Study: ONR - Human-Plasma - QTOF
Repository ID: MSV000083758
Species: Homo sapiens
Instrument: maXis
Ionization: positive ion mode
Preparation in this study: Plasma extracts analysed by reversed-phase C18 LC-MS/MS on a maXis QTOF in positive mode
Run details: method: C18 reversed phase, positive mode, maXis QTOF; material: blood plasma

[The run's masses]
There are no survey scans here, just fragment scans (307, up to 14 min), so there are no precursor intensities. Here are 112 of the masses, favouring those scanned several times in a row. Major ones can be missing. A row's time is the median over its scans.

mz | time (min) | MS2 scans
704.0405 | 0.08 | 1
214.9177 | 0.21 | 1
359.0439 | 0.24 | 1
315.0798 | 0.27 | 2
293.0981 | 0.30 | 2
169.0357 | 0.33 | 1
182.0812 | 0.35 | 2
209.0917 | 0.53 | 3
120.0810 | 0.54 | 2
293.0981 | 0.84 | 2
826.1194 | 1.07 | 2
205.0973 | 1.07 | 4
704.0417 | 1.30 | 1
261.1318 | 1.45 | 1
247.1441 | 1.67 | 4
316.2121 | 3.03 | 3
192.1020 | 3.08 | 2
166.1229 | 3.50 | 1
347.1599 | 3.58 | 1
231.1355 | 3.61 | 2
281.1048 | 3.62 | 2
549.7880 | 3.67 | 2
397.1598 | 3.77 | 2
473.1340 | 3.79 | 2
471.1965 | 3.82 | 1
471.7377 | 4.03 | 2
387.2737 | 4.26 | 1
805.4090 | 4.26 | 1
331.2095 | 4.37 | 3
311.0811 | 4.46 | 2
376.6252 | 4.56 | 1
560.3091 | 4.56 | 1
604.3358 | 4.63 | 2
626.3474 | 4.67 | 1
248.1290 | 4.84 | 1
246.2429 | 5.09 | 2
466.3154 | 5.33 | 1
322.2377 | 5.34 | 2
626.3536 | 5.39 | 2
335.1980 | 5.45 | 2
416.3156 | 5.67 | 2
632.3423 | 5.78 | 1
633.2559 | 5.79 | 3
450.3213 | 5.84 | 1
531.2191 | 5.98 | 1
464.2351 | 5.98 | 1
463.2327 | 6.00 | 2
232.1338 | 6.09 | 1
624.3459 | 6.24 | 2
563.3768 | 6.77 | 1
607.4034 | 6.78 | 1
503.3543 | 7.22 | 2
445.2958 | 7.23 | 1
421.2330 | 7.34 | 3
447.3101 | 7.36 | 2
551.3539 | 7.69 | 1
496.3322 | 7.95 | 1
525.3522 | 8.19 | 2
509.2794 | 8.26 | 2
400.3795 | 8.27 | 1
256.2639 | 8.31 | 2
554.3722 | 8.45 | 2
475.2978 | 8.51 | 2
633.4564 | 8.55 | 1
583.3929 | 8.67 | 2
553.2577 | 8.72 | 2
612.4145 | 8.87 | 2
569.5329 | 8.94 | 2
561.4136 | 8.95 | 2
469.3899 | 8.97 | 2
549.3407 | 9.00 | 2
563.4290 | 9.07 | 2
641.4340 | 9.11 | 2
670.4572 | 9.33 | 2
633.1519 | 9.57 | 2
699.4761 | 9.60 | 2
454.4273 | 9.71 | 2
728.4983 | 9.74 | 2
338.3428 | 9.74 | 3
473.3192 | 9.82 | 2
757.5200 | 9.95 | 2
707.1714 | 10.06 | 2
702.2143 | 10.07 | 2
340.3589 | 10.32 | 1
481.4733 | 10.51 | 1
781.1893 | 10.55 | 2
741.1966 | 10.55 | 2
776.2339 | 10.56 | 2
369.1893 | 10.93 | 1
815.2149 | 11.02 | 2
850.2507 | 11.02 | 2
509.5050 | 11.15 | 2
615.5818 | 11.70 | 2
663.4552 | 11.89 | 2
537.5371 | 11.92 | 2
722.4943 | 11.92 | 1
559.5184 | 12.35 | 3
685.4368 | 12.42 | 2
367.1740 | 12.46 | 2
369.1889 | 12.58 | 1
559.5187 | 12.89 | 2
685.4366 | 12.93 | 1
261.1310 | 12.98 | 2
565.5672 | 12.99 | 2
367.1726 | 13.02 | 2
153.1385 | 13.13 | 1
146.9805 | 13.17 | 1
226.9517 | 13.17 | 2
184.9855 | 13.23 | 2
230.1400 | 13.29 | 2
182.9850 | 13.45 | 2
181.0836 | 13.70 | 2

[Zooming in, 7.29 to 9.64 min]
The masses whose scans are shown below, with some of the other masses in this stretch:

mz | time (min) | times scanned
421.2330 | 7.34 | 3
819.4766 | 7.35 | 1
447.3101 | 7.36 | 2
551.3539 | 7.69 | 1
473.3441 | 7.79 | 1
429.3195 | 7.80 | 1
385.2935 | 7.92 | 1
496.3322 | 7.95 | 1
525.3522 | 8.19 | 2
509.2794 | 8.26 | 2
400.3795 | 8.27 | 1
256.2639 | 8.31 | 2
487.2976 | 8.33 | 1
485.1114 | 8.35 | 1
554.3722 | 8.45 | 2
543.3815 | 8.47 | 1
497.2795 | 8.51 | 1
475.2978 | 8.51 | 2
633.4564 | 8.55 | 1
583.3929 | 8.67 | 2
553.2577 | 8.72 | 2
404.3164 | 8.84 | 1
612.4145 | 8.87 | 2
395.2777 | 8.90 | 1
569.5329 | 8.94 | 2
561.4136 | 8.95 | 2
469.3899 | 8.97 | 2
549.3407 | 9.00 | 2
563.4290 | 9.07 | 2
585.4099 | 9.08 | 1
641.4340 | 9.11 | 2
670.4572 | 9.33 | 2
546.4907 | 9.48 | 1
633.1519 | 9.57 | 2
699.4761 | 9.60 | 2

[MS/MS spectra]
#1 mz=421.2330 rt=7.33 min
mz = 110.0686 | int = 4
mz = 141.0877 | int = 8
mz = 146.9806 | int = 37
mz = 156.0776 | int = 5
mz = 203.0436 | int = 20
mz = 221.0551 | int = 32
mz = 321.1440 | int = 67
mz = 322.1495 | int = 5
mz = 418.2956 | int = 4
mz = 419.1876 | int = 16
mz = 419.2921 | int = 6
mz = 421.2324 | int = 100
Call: [M+Na]+ of Tri(butoxyethyl)phosphate (C18H39O7P); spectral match. CCCCOCCOP(=O)(OCCOCCCC)OCCOCCCC.
Peaks: 203.0436 C6H13NaO4P+ | 221.0551 C6H15NaO5P+ | 321.1440 C12H27NaO6P+ | 421.2324 C18H39NaO7P+ (precursor)

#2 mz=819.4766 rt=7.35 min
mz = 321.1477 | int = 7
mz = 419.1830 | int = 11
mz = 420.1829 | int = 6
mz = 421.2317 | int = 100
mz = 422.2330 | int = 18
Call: Comes out with scan 1, and together they fit one molecule, C18H39O7P, as [M+Na]+ there and [2M+Na]+ here. That would make the ion C36H78NaO14P2+.

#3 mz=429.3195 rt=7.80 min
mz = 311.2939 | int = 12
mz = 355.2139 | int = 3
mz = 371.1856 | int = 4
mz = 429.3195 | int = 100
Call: Best ion formula, uncertain: C24H45O6+. A better scan would help confirm this. (p = 0.82).
Peaks: 311.2939 C20H39O2+ | 429.3195 C24H45O6+ (precursor)

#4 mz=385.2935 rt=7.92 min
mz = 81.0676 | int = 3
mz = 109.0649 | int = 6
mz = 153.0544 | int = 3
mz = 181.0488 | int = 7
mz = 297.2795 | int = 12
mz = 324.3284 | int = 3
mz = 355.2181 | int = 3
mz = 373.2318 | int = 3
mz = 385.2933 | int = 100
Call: Small ions: 153.0544 C8H9O3+, 109.0649 C7H9O+.

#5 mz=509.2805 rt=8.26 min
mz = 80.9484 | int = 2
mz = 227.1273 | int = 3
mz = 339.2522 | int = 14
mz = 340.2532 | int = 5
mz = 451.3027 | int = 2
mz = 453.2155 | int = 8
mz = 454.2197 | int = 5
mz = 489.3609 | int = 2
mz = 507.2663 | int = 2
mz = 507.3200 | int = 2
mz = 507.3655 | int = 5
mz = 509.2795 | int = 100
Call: Best ion formula, uncertain: C29H43NaO4P+. This ion alone may not settle the call.

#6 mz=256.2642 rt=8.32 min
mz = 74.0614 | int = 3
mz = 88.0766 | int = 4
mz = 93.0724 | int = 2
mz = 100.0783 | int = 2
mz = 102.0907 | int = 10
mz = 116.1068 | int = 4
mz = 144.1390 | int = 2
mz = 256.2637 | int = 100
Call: [M+H]+ of C16H33NO; probably Palmitamide, CCCCCCCCCCCCCCCC(N)=O or a near isomer. (p = 0.73). Likely class: Fatty Acyls.
Peaks: 88.0766 C4H10NO+ | 102.0907 C5H12NO+ | 116.1068 C6H14NO+ | 144.1390 C8H18NO+ | 256.2637 C16H34NO+ (precursor)

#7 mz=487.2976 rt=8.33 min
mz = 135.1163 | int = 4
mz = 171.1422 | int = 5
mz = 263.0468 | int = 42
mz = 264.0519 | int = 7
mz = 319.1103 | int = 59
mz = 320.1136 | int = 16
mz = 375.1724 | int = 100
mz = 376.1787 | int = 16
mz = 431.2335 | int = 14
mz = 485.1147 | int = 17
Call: Tentatively CC(C)(C)c1cc2c(c(C(C)(C)C)c1)OP(=O)(O)Oc1c(cc(C(C)(C)C)cc1C(C)(C)C)C2 (C29H43O4P, [M+H]+). (p = 0.52). Likely class: Organic phosphoric acids and derivatives.
Possible structures for C29H43O4P [M+H]+ (probability): CC(C)(C)c1cc2c(c(C(C)(C)C)c1)OP(=O)(O)Oc1c(cc(C(C)(C)C)cc1C(C)(C)C)C2: 0.52 | CC(C)(C)c1ccc2c(C(C)(C)C)c1Cc1c(C(C)(C)C)ccc(c1C(C)(C)C)OP(=O)(O)O2: 0.04 | COP1(=O)Oc2c(cc(C(C)(C)C)cc2C(C)(C)C)-c2cc(C(C)(C)C)cc(C(C)(C)C)c2O1: 0.04 | CC(C)(C)c1cc2c(c(C(C)(C)C)c1)Cc1c(cc(C(C)(C)C)cc1C(C)(C)C)OP(=O)(O)O2: 0.04 | something else: 0.36
Peaks: 135.1163 C10H15+ | 263.0468 C13H12O4P+ | 319.1103 C17H20O4P+ | 375.1724 C21H28O4P+

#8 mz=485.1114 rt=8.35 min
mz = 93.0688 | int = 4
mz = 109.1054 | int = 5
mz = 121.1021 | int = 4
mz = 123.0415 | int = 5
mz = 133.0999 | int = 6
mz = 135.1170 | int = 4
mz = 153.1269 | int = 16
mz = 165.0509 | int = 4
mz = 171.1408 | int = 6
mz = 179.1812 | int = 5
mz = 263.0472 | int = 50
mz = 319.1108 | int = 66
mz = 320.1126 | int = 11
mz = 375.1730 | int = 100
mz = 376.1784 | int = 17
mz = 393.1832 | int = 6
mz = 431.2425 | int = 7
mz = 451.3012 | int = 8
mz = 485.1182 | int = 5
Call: Best ion formula, uncertain: C23H21F3N2NaO3S+. This ion alone may not settle the call. (p = 0.71).
Peaks: 135.1170 C10H15+ | 153.1269 C10H17O+

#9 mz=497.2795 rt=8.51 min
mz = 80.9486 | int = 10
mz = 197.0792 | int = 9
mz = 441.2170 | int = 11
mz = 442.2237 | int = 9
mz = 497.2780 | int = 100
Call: Best ion formula, uncertain: C32H37N2O3+. A better scan would help confirm this.

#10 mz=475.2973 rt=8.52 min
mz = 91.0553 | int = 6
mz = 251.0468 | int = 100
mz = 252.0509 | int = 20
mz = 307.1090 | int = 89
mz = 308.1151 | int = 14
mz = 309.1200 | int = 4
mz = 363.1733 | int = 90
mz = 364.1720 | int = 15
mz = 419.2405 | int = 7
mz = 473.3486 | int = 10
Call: Likely formula C28H43O4P ([M+H]+, ion C28H44O4P+). (p = 0.90).
Peaks: 91.0553 C7H7+ | 251.0468 C12H12O4P+ | 307.1090 C16H20O4P+ | 363.1733 C20H28O4P+

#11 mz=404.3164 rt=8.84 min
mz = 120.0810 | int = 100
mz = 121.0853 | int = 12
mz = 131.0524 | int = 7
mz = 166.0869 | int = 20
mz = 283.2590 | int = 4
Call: [M+H]+ of C25H41NO3; a weak lead is Phe-C16:0, CCCCCCCCCCCCCCCC(=O)NC(Cc1ccccc1)C(=O)O or something close to it. (p = 0.64).
Possible structures for C25H41NO3 [M+H]+ (probability): Phe-C16:0, CCCCCCCCCCCCCCCC(=O)NC(Cc1ccccc1)C(=O)O: 0.33 | something else: 0.67
Peaks: 120.0810 C8H10N+ | 166.0869 C9H12NO2+

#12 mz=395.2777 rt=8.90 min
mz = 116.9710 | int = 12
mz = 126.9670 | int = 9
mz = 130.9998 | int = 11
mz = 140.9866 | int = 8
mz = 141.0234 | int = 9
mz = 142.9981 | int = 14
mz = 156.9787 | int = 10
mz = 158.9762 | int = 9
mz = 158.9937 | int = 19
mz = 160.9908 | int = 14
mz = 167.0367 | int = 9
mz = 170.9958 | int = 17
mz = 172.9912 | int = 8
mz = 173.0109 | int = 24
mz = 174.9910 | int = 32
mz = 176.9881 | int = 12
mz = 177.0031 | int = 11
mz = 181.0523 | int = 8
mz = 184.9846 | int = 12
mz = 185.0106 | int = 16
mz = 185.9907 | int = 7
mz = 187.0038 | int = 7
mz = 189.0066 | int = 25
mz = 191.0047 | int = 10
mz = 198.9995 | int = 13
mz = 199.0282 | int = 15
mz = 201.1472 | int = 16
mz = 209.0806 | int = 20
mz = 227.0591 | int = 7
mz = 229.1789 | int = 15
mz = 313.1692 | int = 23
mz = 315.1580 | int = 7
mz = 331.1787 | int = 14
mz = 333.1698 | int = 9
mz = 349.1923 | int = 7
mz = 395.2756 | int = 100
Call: Small ions: 142.9981 C5H3O5+.

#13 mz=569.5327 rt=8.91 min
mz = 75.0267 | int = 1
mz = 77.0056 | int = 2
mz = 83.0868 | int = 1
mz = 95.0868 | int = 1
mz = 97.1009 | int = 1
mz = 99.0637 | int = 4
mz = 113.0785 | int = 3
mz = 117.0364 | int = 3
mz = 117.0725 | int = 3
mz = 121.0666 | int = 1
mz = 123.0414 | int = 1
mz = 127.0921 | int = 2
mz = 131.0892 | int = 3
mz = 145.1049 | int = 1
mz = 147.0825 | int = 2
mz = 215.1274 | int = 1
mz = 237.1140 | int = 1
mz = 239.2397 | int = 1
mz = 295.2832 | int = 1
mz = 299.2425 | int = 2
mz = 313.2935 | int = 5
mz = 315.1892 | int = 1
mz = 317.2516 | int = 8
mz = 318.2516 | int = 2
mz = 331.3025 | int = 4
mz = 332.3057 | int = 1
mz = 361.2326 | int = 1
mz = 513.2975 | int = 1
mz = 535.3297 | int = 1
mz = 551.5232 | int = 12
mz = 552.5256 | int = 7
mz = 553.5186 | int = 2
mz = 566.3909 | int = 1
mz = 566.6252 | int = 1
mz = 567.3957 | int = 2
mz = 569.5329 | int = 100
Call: Precursor loses H2O to 551.5232. Small ions: 97.1009 C7H13+.

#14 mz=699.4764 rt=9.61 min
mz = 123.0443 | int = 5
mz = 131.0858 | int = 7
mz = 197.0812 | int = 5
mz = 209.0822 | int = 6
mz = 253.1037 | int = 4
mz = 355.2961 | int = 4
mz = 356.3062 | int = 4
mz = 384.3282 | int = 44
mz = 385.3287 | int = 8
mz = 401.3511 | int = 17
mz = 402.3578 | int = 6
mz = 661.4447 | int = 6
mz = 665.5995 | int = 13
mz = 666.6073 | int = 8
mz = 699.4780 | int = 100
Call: Small ions: 131.0858 C10H11+, 123.0443 C7H7O2+.

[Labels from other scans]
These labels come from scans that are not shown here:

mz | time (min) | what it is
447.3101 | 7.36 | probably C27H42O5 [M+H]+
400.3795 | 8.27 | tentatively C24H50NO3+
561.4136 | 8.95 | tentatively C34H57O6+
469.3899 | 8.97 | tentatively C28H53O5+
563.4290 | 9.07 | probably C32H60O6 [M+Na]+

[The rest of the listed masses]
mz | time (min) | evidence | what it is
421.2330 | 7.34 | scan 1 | putatively Tri(butoxyethyl)phosphate, C18H39O7P [M+Na]+, usually a lab contaminant
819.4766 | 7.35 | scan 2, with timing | probably [2M+Na]+ of the molecule that gives 421.2330 (putatively Tri(butoxyethyl)phosphate), usually a lab contaminant
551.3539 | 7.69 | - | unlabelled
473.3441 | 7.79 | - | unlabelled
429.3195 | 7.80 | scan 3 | tentatively C24H45O6+
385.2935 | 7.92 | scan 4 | unlabelled
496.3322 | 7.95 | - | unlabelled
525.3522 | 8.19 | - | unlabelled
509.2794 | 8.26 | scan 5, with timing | probably [M+Na]+ of the molecule that gives 487.2976 (C29H43O4P), usually a lab contaminant
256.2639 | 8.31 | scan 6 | likely Palmitamide or an isomer, C16H33NO [M+H]+, usually a lab contaminant
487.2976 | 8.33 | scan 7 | tentatively CC(C)(C)c1cc2c(c(C(C)(C)C)c1)OP(=O)(O)Oc1c(cc(C(C)(C)C)cc1C(C)(C)C)C2, C29H43O4P [M+H]+, usually a lab contaminant
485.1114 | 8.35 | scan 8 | tentatively C23H21F3N2NaO3S+
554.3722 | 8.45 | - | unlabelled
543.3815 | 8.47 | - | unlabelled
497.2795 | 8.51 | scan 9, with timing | tentatively C32H37N2O3+, though it may just be [M+Na]+ of the molecule that gives 475.2978 (C28H43O4P)
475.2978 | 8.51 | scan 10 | probably C28H43O4P [M+H]+
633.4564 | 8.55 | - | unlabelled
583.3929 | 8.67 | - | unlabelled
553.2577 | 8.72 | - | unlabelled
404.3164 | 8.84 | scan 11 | tentatively Phe-C16:0 or an isomer, C25H41NO3 [M+H]+
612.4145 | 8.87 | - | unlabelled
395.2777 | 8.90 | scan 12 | unlabelled
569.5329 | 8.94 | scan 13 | unlabelled
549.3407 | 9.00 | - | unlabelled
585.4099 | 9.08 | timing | probably [M+2Na-H]+ of the molecule that gives 563.4290 (C32H60O6)
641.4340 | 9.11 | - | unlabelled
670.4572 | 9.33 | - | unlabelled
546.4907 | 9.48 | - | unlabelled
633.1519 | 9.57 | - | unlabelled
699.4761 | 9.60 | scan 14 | unlabelled

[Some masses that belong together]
- At 7.34 min, 2 masses probably come from one molecule, putatively Tri(butoxyethyl)phosphate (C18H39O7P), usually a lab contaminant: 421.2330 [M+Na]+ and 819.4766 [2M+Na]+.
- At 8.33 min, 2 masses probably come from one molecule, tentatively CC(C)(C)c1cc2c(c(C(C)(C)C)c1)OP(=O)(O)Oc1c(cc(C(C)(C)C)cc1C(C)(C)C)C2 (C29H43O4P), usually a lab contaminant: 487.2976 [M+H]+ and 509.2794 [M+Na]+.
- At 9.07 min, 2 masses probably come from one molecule, C32H60O6: 563.4290 [M+Na]+ and 585.4099 [M+2Na-H]+.